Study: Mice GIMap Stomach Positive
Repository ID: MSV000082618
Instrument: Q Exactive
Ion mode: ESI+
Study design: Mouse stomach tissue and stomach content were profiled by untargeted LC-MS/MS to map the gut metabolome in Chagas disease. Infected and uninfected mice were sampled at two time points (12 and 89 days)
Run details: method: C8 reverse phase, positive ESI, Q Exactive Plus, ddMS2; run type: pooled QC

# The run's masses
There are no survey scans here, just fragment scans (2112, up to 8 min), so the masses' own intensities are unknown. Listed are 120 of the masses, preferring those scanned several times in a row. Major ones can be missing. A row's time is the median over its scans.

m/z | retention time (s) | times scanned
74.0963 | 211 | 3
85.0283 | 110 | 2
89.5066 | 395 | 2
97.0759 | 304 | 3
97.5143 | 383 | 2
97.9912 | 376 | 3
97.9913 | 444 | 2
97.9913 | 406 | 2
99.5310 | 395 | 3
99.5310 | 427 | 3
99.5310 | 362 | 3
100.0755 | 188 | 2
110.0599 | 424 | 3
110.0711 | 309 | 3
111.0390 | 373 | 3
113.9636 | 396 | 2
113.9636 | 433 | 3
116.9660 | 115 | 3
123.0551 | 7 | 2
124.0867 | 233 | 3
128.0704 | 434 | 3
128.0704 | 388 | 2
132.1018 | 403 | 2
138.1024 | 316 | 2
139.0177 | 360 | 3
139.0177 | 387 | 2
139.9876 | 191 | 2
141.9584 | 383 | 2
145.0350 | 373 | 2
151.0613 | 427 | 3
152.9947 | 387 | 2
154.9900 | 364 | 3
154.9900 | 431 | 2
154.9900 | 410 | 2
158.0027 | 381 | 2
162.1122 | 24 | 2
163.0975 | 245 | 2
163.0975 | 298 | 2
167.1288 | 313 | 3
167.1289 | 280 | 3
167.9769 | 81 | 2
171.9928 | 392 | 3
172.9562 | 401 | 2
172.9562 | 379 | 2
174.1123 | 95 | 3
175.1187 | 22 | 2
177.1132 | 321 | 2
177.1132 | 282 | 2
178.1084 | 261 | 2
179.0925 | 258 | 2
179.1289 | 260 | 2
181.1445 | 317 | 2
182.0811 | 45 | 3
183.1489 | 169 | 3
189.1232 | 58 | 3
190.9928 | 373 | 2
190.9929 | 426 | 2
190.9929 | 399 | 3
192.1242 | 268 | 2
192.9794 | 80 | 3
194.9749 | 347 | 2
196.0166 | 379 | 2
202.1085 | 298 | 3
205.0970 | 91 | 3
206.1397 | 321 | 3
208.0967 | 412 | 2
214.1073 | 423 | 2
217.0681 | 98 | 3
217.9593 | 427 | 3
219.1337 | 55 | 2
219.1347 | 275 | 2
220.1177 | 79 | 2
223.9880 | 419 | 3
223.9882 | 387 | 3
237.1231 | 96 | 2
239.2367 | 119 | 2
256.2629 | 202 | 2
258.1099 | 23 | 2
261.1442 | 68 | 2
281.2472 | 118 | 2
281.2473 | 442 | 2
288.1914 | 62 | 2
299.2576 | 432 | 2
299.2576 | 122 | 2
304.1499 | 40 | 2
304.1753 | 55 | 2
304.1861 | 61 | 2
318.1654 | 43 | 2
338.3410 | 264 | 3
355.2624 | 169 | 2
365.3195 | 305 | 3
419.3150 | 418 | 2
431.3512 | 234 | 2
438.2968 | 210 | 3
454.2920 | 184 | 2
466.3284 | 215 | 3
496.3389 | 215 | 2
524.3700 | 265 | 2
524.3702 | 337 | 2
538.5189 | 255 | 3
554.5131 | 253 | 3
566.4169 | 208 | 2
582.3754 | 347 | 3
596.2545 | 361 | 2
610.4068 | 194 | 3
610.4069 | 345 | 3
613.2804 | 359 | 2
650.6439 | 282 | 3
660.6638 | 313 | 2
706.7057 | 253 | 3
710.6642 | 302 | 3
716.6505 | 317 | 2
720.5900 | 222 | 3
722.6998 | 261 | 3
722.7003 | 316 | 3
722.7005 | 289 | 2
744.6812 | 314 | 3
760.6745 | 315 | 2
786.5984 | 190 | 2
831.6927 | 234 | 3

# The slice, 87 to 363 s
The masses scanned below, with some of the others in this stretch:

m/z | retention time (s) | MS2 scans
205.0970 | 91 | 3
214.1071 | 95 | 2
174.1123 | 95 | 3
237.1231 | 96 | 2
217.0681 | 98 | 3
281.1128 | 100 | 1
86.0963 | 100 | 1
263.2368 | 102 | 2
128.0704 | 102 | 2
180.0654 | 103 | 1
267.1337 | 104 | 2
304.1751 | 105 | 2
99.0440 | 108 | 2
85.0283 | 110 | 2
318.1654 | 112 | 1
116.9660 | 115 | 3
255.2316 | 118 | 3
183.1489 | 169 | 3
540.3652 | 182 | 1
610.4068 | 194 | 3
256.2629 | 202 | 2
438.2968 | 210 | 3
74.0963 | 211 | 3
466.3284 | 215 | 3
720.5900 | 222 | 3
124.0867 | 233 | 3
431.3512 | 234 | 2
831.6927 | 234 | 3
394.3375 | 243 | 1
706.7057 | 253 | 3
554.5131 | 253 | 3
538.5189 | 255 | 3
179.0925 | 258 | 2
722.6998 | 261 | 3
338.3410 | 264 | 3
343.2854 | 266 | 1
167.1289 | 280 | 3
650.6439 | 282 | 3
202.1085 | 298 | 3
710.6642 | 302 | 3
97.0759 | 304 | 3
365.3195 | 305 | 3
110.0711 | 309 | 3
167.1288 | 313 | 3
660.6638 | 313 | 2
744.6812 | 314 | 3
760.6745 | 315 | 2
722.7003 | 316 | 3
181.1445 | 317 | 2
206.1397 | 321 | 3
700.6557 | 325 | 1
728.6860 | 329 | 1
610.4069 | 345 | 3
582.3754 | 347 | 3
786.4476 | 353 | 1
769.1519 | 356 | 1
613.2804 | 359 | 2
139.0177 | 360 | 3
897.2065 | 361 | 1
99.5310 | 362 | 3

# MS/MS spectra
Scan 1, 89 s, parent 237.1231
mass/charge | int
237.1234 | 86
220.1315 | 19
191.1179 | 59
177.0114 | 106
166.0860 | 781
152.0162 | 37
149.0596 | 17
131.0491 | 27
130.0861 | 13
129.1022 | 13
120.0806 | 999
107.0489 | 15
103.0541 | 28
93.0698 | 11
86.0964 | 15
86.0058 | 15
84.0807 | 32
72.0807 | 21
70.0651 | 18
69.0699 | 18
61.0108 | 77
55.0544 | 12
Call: Likely formula C12H16N2O3 ([M+H]+, ion C12H17N2O3+). Estimated probability 0.98.
Peak assignments: 120.0806 C8H10N+; 166.0860 C9H12NO2+ (loss of C3H5NO); 191.1179 C11H15N2O+ (loss of CH2O2); 237.1234 C12H17N2O3+ (precursor)
Ranked candidates for C12H16N2O3 [M+H]+: 0.30 Ala-phe, CC(N)C(=O)NC(Cc1ccccc1)C(=O)O; 0.70 not listed

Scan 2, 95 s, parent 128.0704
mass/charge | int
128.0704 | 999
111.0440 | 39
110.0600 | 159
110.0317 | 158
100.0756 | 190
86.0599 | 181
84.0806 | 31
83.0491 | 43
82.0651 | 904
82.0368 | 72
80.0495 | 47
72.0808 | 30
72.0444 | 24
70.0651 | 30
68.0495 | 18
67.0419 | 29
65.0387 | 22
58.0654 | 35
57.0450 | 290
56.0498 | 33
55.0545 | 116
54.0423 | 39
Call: Ion formula C6H10NO2+; adduct and structure open. Estimated probability 1.00.
Peak assignments: 55.0545 C4H7+ (loss of C2H3NO2); 80.0495 C5H6N+ (loss of CH4O2); 82.0651 C5H8N+ (loss of CH2O2); 83.0491 C5H7O+ (loss of CH3NO); 86.0599 C4H8NO+ (loss of C2H2O); 100.0756 C5H10NO+ (loss of CO); 110.0600 C6H8NO+ (loss of H2O); 111.0440 C6H7O2+ (loss of NH3); 128.0704 C6H10NO2+ (precursor)

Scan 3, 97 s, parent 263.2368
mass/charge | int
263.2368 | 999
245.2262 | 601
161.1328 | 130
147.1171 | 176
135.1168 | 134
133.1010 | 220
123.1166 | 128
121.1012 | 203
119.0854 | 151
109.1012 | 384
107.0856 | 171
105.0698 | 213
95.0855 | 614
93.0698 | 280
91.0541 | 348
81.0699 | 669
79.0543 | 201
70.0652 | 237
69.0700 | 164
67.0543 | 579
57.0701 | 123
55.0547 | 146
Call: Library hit: 2,4,6-Tri-tert-butylphenol; C18H30O; [M+H]+; CC(C)(C)c1cc(C(C)(C)C)c(O)c(C(C)(C)C)c1.
Peak assignments: 55.0547 C4H7+; 57.0701 C4H9+; 67.0543 C5H7+; 69.0700 C5H9+; 79.0543 C6H7+; 81.0699 C6H9+; 91.0541 C7H7+; 93.0698 C7H9+; 95.0855 C7H11+; 105.0698 C8H9+; 107.0856 C8H11+; 109.1012 C8H13+; 119.0854 C9H11+; 121.1012 C9H13+; 123.1166 C9H15+; 133.1010 C10H13+; 135.1168 C10H15+; 147.1171 C11H15+; 161.1328 C12H17+; 245.2262 C18H29+ (loss of H2O); 263.2368 C18H31O+ (precursor)

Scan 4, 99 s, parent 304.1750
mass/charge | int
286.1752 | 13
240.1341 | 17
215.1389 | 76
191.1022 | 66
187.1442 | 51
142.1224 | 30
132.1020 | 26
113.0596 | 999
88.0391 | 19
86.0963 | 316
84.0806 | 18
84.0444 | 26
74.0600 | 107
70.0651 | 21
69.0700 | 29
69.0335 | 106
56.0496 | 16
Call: Ion formula C14H26NO6+; adduct and structure open. Estimated probability 0.98.
Peak assignments: 69.0335 C4H5O+; 113.0596 C6H9O2+

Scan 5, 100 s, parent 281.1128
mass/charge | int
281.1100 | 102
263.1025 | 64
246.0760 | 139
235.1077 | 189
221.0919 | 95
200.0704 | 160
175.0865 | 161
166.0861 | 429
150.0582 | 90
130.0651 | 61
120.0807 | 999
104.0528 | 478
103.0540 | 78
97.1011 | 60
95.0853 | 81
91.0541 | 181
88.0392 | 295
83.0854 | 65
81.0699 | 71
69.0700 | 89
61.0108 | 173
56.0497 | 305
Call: Asp-Phe, NC(CC(=O)O)C(=O)NC(Cc1ccccc1)C(=O)O or a close isomer (C13H16N2O5, [M+H]+). Estimated probability 0.99.
Peak assignments: 56.0497 C3H6N+; 69.0700 C5H9+; 81.0699 C6H9+; 83.0854 C6H11+; 88.0392 C3H6NO2+; 91.0541 C7H7+; 95.0853 C7H11+; 97.1011 C7H13+; 103.0540 C8H7+; 120.0807 C8H10N+; 130.0651 C9H8N+; 166.0861 C9H12NO2+; 175.0865 C10H11N2O+; 200.0704 C12H10NO2+; 221.0919 C11H13N2O3+ (loss of C2H4O2); 235.1077 C12H15N2O3+ (loss of CH2O2); 246.0760 C13H12NO4+ (loss of H2O + NH3); 263.1025 C13H15N2O4+ (loss of H2O); 281.1100 C13H17N2O5+ (precursor)

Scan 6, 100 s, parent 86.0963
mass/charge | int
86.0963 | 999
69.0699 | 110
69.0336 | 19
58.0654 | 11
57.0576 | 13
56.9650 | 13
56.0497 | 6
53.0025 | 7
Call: Ion formula C5H12N+; adduct and structure open. May be an in-source fragment. Estimated probability 1.00.
Peak assignments: 56.0497 C3H6N+ (loss of C2H6); 58.0654 C3H8N+ (loss of C2H4); 69.0699 C5H9+ (loss of NH3); 86.0963 C5H12N+ (precursor)

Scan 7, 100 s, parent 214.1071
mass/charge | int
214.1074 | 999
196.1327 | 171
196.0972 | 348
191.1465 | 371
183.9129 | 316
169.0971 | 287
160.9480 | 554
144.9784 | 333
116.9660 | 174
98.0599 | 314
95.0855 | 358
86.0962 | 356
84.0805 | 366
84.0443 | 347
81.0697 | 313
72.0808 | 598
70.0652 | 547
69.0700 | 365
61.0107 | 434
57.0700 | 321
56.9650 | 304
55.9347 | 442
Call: Ion formula C10H16NO4+; adduct and structure open. Estimated probability 0.99.
Peak assignments: 57.0700 C4H9+; 69.0700 C5H9+; 70.0652 C4H8N+; 72.0808 C4H10N+; 81.0697 C6H9+; 84.0443 C4H6NO+; 84.0805 C5H10N+; 86.0962 C5H12N+; 95.0855 C7H11+; 98.0599 C5H8NO+; 196.0972 C10H14NO3+ (loss of H2O); 214.1074 C10H16NO4+ (precursor)

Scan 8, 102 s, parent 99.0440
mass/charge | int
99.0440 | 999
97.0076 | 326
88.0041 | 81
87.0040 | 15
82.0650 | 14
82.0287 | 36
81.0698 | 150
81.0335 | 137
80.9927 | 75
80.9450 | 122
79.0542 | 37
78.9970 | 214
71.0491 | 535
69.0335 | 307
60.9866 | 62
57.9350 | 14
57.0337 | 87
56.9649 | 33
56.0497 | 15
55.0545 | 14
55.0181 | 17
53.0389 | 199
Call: Ion formula C5H7O2+; adduct and structure open. Estimated probability 1.00.
Peak assignments: 53.0389 C4H5+ (loss of CH2O2); 57.0337 C3H5O+ (loss of C2H2O); 69.0335 C4H5O+ (loss of CH2O); 71.0491 C4H7O+ (loss of CO); 81.0335 C5H5O+ (loss of H2O); 99.0440 C5H7O2+ (precursor)
Ranked candidates for C5H6O2 [M+H]+: 0.15 Furfuryl alcohol, OCc1ccco1; 0.06 2-oxopent-3-enal, CC=CC(=O)C=O; 0.03 2H-pyran-5-one, O=C1C=CCOC1; 0.76 not listed

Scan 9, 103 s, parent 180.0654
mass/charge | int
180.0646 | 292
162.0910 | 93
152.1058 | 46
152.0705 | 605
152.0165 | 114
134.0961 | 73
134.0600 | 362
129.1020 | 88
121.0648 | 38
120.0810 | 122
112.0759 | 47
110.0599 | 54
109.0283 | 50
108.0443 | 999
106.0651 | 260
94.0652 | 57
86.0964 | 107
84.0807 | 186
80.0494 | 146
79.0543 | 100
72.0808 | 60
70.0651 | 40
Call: Ion formula C9H10NO3+; adduct and structure open. Estimated probability 1.00.
Peak assignments: 79.0543 C6H7+; 80.0494 C5H6N+; 94.0652 C6H8N+ (loss of C3H2O3); 106.0651 C7H8N+ (loss of C2H2O3); 108.0443 C6H6NO+ (loss of C3H4O2); 109.0283 C6H5O2+ (loss of C3H5NO); 110.0599 C6H8NO+ (loss of C3H2O2); 134.0600 C8H8NO+ (loss of CH2O2); 152.0705 C8H10NO2+ (loss of CO); 180.0646 C9H10NO3+ (precursor)
Ranked candidates: 0.04 alapyridaine, CC(C(=O)[O-])[n+]1cc(O)ccc1CO as [M+H-H2O]+; 0.04 2-[2-formyl-5-(hydroxymethyl)pyrrol-1-yl]propanoic acid, CC(C(=O)O)n1c(C=O)ccc1CO as [M+H-H2O]+ (in silico); 0.03 CC1C(=O)OCc2ccc(C=O)n21 as [M+H]+; 0.89 not listed

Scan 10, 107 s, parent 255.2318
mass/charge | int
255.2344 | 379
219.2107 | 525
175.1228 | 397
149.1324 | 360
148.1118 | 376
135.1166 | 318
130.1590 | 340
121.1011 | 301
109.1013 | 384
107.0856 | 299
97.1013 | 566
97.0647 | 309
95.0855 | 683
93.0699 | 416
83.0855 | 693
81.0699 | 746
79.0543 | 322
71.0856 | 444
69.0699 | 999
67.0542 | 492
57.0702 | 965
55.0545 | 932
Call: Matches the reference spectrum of 16-hydroxypalmitic acid. Formula C16H32O3, ion [M+H-H2O]+, structure O=C(O)CCCCCCCCCCCCCCCO. In shorthand, FA 16:0;O. The spectrum does not place double bonds or branches.
Peak assignments: 55.0545 C4H7+; 57.0702 C4H9+; 67.0542 C5H7+; 69.0699 C5H9+; 71.0856 C5H11+; 79.0543 C6H7+; 81.0699 C6H9+; 83.0855 C6H11+; 93.0699 C7H9+; 95.0855 C7H11+; 97.0647 C6H9O+; 97.1013 C7H13+; 107.0856 C8H11+; 109.1013 C8H13+; 121.1011 C9H13+; 135.1166 C10H15+; 219.2107 C16H27+ (loss of 2 H2O); 255.2344 C16H31O2+ (precursor)

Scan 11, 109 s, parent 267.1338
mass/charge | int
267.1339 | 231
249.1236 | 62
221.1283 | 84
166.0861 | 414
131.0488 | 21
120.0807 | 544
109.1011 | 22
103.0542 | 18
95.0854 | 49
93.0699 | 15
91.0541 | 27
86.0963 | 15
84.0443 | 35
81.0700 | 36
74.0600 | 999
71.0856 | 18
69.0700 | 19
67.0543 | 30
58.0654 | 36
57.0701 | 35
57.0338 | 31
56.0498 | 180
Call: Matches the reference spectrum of H-Thr-Phe-OH. Formula C13H18N2O4, ion [M+H]+, structure CC(O)C(N)C(=O)NC(Cc1ccccc1)C(=O)O.
Peak assignments: 56.0498 C3H6N+; 57.0338 C3H5O+; 58.0654 C3H8N+; 74.0600 C3H8NO+; 84.0443 C4H6NO+; 86.0963 C5H12N+; 91.0541 C7H7+ benzyl/tropylium; 120.0807 C8H10N+ phenylalanine immonium; 131.0488 C9H7O+; 166.0861 C9H12NO2+ (*NC(Cc1ccccc1)C(=O)O); 221.1283 C12H17N2O2+ (loss of CH2O2); 249.1236 C13H17N2O3+ (loss of H2O); 267.1339 C13H19N2O4+ (precursor)

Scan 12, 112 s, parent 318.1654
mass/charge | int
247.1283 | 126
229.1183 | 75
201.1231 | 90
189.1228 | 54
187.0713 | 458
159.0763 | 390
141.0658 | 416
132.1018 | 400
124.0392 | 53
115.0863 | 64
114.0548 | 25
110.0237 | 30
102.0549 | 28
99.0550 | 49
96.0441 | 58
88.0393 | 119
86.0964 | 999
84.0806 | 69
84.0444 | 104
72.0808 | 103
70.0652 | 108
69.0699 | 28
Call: Likely formula C13H23N3O6 ([M+H]+, ion C13H24N3O6+). Estimated probability 0.99.
Peak assignments: 70.0652 C4H8N+; 72.0808 C4H10N+; 84.0444 C4H6NO+; 84.0806 C5H10N+; 86.0964 C5H12N+; 88.0393 C3H6NO2+; 96.0441 C5H6NO+; 99.0550 C4H7N2O+; 115.0863 C5H11N2O+; 124.0392 C6H6NO2+; 132.1018 C6H14NO2+; 141.0658 C6H9N2O2+; 159.0763 C6H11N2O3+; 187.0713 C7H11N2O4+; 189.1228 C8H17N2O3+; 201.1231 C9H17N2O3+; 229.1183 C10H17N2O4+ (loss of C3H7NO2); 247.1283 C10H19N2O5+ (loss of C3H5NO)
Ranked candidates for C13H23N3O6 [M+H]+: 0.09 Glu-Gly-Ile, CCC(C)C(NC(=O)CNC(=O)C(N)CCC(=O)O)C(=O)O; 0.04 Glu-Gly-Leu, CC(C)CC(NC(=O)CNC(=O)C(N)CCC(=O)O)C(=O)O; 0.04 Gly-Glu-Ile, CCC(C)C(NC(=O)C(CCC(=O)O)NC(=O)CN)C(=O)O; 0.03 Gly-Glu-Leu, CC(C)CC(NC(=O)C(CCC(=O)O)NC(=O)CN)C(=O)O; 0.80 not listed

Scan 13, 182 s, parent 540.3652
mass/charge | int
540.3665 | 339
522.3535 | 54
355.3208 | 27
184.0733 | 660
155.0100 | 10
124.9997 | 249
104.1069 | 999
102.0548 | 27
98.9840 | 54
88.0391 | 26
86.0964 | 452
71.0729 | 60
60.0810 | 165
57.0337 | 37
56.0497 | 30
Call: Likely formula C26H54NO8P ([M+H]+, ion C26H55NO8P+). Estimated probability 0.95.
Peak assignments: 60.0810 C3H10N+; 86.0964 C5H12N+; 98.9840 H4O4P+; 104.1069 C5H14NO+; 124.9997 C2H6O4P+; 184.0733 C5H15NO4P+; 522.3535 C26H53NO7P+ (loss of H2O); 540.3665 C26H55NO8P+ (precursor)

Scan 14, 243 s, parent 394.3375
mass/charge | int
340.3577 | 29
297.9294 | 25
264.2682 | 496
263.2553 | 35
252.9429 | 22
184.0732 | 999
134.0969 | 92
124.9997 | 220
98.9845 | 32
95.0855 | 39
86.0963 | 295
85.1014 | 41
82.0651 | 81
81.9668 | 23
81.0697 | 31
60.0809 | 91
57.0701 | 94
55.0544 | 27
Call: Fragments with one fitting formula: 86.0963 C5H12N+, 82.0651 C5H8N+, 60.0809 C3H10N+, 57.0701 C4H9+.

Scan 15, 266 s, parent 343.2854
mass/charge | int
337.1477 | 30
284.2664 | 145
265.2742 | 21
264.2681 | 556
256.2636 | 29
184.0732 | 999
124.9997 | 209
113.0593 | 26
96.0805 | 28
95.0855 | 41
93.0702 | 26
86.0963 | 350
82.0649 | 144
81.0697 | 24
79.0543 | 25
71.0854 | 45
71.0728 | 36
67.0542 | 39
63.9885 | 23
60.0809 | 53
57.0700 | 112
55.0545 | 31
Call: Fragments with one fitting formula: 86.0963 C5H12N+, 82.0649 C5H8N+, 60.0809 C3H10N+, 57.0700 C4H9+.

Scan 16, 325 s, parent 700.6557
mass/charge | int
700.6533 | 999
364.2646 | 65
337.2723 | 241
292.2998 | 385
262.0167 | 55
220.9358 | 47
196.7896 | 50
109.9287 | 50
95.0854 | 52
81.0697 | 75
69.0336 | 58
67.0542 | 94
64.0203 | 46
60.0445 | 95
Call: Likely the lipid Cer 44:1;O2 (C44H87NO3, [M+Na]+). This ion alone may not settle the call. Estimated probability 0.89.
Peak assignments: 60.0445 C2H6NO+; 67.0542 C5H7+; 69.0336 C4H5O+; 81.0697 C6H9+; 95.0854 C7H11+; 292.2998 C20H38N+; 337.2723 C21H37O3+; 700.6533 C44H87NNaO3+ (precursor)

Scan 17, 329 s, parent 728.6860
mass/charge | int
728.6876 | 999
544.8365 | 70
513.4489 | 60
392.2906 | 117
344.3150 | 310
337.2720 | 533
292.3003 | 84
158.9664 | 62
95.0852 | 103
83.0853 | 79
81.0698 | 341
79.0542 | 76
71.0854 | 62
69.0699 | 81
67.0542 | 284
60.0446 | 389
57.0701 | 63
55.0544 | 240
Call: Tentatively the lipid Cer 46:1;O2 (C46H91NO3, [M+Na]+). This ion alone may not settle the call. Estimated probability 0.65.
Peak assignments: 55.0544 C4H7+; 57.0701 C4H9+; 60.0446 C2H6NO+; 67.0542 C5H7+; 69.0699 C5H9+; 71.0854 C5H11+; 79.0542 C6H7+; 81.0698 C6H9+; 83.0853 C6H11+; 95.0852 C7H11+; 292.3003 C20H38N+; 337.2720 C19H38NaO3+; 344.3150 C20H42NO3+; 728.6876 C46H91NNaO3+ (precursor)

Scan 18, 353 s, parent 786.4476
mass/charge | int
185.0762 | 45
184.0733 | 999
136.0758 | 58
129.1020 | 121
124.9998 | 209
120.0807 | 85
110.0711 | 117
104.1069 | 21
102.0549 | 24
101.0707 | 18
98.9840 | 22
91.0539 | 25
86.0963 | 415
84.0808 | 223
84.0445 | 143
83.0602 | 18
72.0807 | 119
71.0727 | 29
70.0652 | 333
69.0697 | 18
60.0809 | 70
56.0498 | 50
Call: Fragments with one fitting formula: 136.0758 C8H10NO+, 129.1020 C6H13N2O+, 120.0807 C8H10N+, 110.0711 C5H8N3+, 86.0963 C5H12N+, 84.0808 C5H10N+, 84.0445 C4H6NO+, 72.0807 C4H10N+, 70.0652 C4H8N+, 60.0809 C3H10N+.

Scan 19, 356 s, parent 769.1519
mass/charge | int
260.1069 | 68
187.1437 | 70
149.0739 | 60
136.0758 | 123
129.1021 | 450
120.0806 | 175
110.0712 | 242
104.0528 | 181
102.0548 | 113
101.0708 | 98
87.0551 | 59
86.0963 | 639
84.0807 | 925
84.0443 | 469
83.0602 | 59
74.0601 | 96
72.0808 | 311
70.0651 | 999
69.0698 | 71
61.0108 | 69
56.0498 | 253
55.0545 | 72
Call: Fragments with one fitting formula: 136.0758 C8H10NO+, 129.1021 C6H13N2O+, 120.0806 C8H10N+, 110.0712 C5H8N3+, 102.0548 C4H8NO2+, 101.0708 C4H9N2O+, 87.0551 C3H7N2O+, 86.0963 C5H12N+, 84.0807 C5H10N+, 84.0443 C4H6NO+, 83.0602 C4H7N2+, 74.0601 C3H8NO+, 72.0808 C4H10N+, 70.0651 C4H8N+, 69.0698 C5H9+, 56.0498 C3H6N+, 55.0545 C4H7+.

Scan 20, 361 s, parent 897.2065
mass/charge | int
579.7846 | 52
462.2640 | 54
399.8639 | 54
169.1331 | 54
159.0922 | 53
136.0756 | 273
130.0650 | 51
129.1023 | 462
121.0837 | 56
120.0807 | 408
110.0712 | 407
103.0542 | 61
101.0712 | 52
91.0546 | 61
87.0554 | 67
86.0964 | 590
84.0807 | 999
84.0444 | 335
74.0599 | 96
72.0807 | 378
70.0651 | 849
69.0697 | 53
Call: Fragments with one fitting formula: 169.1331 C9H17N2O+, 136.0756 C8H10NO+, 130.0650 C9H8N+, 129.1023 C6H13N2O+, 120.0807 C8H10N+, 110.0712 C5H8N3+, 103.0542 C8H7+, 101.0712 C4H9N2O+, 91.0546 C7H7+, 87.0554 C3H7N2O+, 86.0964 C5H12N+, 84.0807 C5H10N+, 84.0444 C4H6NO+, 74.0599 C3H8NO+, 72.0807 C4H10N+, 70.0651 C4H8N+, 69.0697 C5H9+.

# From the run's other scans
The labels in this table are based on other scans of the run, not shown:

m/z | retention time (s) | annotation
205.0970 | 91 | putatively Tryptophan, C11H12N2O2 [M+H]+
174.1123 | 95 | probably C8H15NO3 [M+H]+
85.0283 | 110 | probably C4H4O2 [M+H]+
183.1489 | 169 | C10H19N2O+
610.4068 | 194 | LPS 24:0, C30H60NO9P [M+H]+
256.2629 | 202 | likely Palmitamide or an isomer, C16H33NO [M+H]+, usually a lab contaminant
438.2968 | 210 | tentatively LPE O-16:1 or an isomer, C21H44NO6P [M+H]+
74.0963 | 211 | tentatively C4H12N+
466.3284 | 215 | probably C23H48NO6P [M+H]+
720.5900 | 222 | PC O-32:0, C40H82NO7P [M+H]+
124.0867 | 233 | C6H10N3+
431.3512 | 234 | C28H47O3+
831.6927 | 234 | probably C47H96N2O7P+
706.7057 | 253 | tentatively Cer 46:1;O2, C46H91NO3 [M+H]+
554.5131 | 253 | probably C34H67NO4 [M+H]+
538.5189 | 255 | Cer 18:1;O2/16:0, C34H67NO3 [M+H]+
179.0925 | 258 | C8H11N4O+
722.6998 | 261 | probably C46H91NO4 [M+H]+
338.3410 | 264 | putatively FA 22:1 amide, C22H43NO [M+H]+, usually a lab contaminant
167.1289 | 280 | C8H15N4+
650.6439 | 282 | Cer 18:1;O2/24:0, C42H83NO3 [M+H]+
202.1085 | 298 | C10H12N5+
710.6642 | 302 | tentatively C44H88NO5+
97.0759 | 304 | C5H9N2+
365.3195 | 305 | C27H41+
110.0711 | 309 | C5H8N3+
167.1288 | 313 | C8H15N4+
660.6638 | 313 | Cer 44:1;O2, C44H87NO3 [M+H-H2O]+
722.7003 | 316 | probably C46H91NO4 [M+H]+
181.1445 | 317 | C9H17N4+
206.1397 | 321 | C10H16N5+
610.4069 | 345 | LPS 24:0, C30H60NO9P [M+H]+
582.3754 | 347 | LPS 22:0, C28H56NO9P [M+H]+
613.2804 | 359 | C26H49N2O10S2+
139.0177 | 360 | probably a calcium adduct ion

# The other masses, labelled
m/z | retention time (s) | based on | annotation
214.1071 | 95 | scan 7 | C10H16NO4+
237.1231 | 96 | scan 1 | probably C12H16N2O3 [M+H]+
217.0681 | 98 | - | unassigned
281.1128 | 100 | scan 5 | Asp-Phe or an isomer, C13H16N2O5 [M+H]+
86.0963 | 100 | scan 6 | C5H12N+
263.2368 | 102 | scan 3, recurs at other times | putatively 2,4,6-Tri-tert-butylphenol, C18H30O [M+H]+, usually a lab contaminant (perhaps background, or a peak's tail)
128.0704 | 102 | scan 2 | C6H10NO2+
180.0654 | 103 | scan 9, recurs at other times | C9H10NO3+ (perhaps background, or a peak's tail)
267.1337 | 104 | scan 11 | putatively H-Thr-Phe-OH, C13H18N2O4 [M+H]+
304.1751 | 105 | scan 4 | C14H26NO6+
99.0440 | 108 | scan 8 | C5H7O2+
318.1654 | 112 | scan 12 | probably C13H23N3O6 [M+H]+
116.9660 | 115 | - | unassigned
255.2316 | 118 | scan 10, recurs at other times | putatively 16-hydroxypalmitic acid or an isomer, C16H32O3 [M+H-H2O]+ (perhaps background, or a peak's tail)
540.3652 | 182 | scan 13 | probably C26H54NO8P [M+H]+
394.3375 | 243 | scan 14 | unassigned
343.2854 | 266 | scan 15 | unassigned
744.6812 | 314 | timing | probably [M+Na]+ of the molecule that gives 722.7003 (C46H91NO4)
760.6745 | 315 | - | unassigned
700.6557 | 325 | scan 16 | likely Cer 44:1;O2, C44H87NO3 [M+Na]+
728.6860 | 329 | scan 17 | tentatively Cer 46:1;O2, C46H91NO3 [M+Na]+
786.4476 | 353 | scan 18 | unassigned
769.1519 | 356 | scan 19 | unassigned
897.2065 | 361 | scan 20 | unassigned
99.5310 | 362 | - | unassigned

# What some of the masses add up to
- At 316 s, 2 masses probably come from one molecule, C46H91NO4: 722.7003 [M+H]+ and 744.6812 [M+Na]+.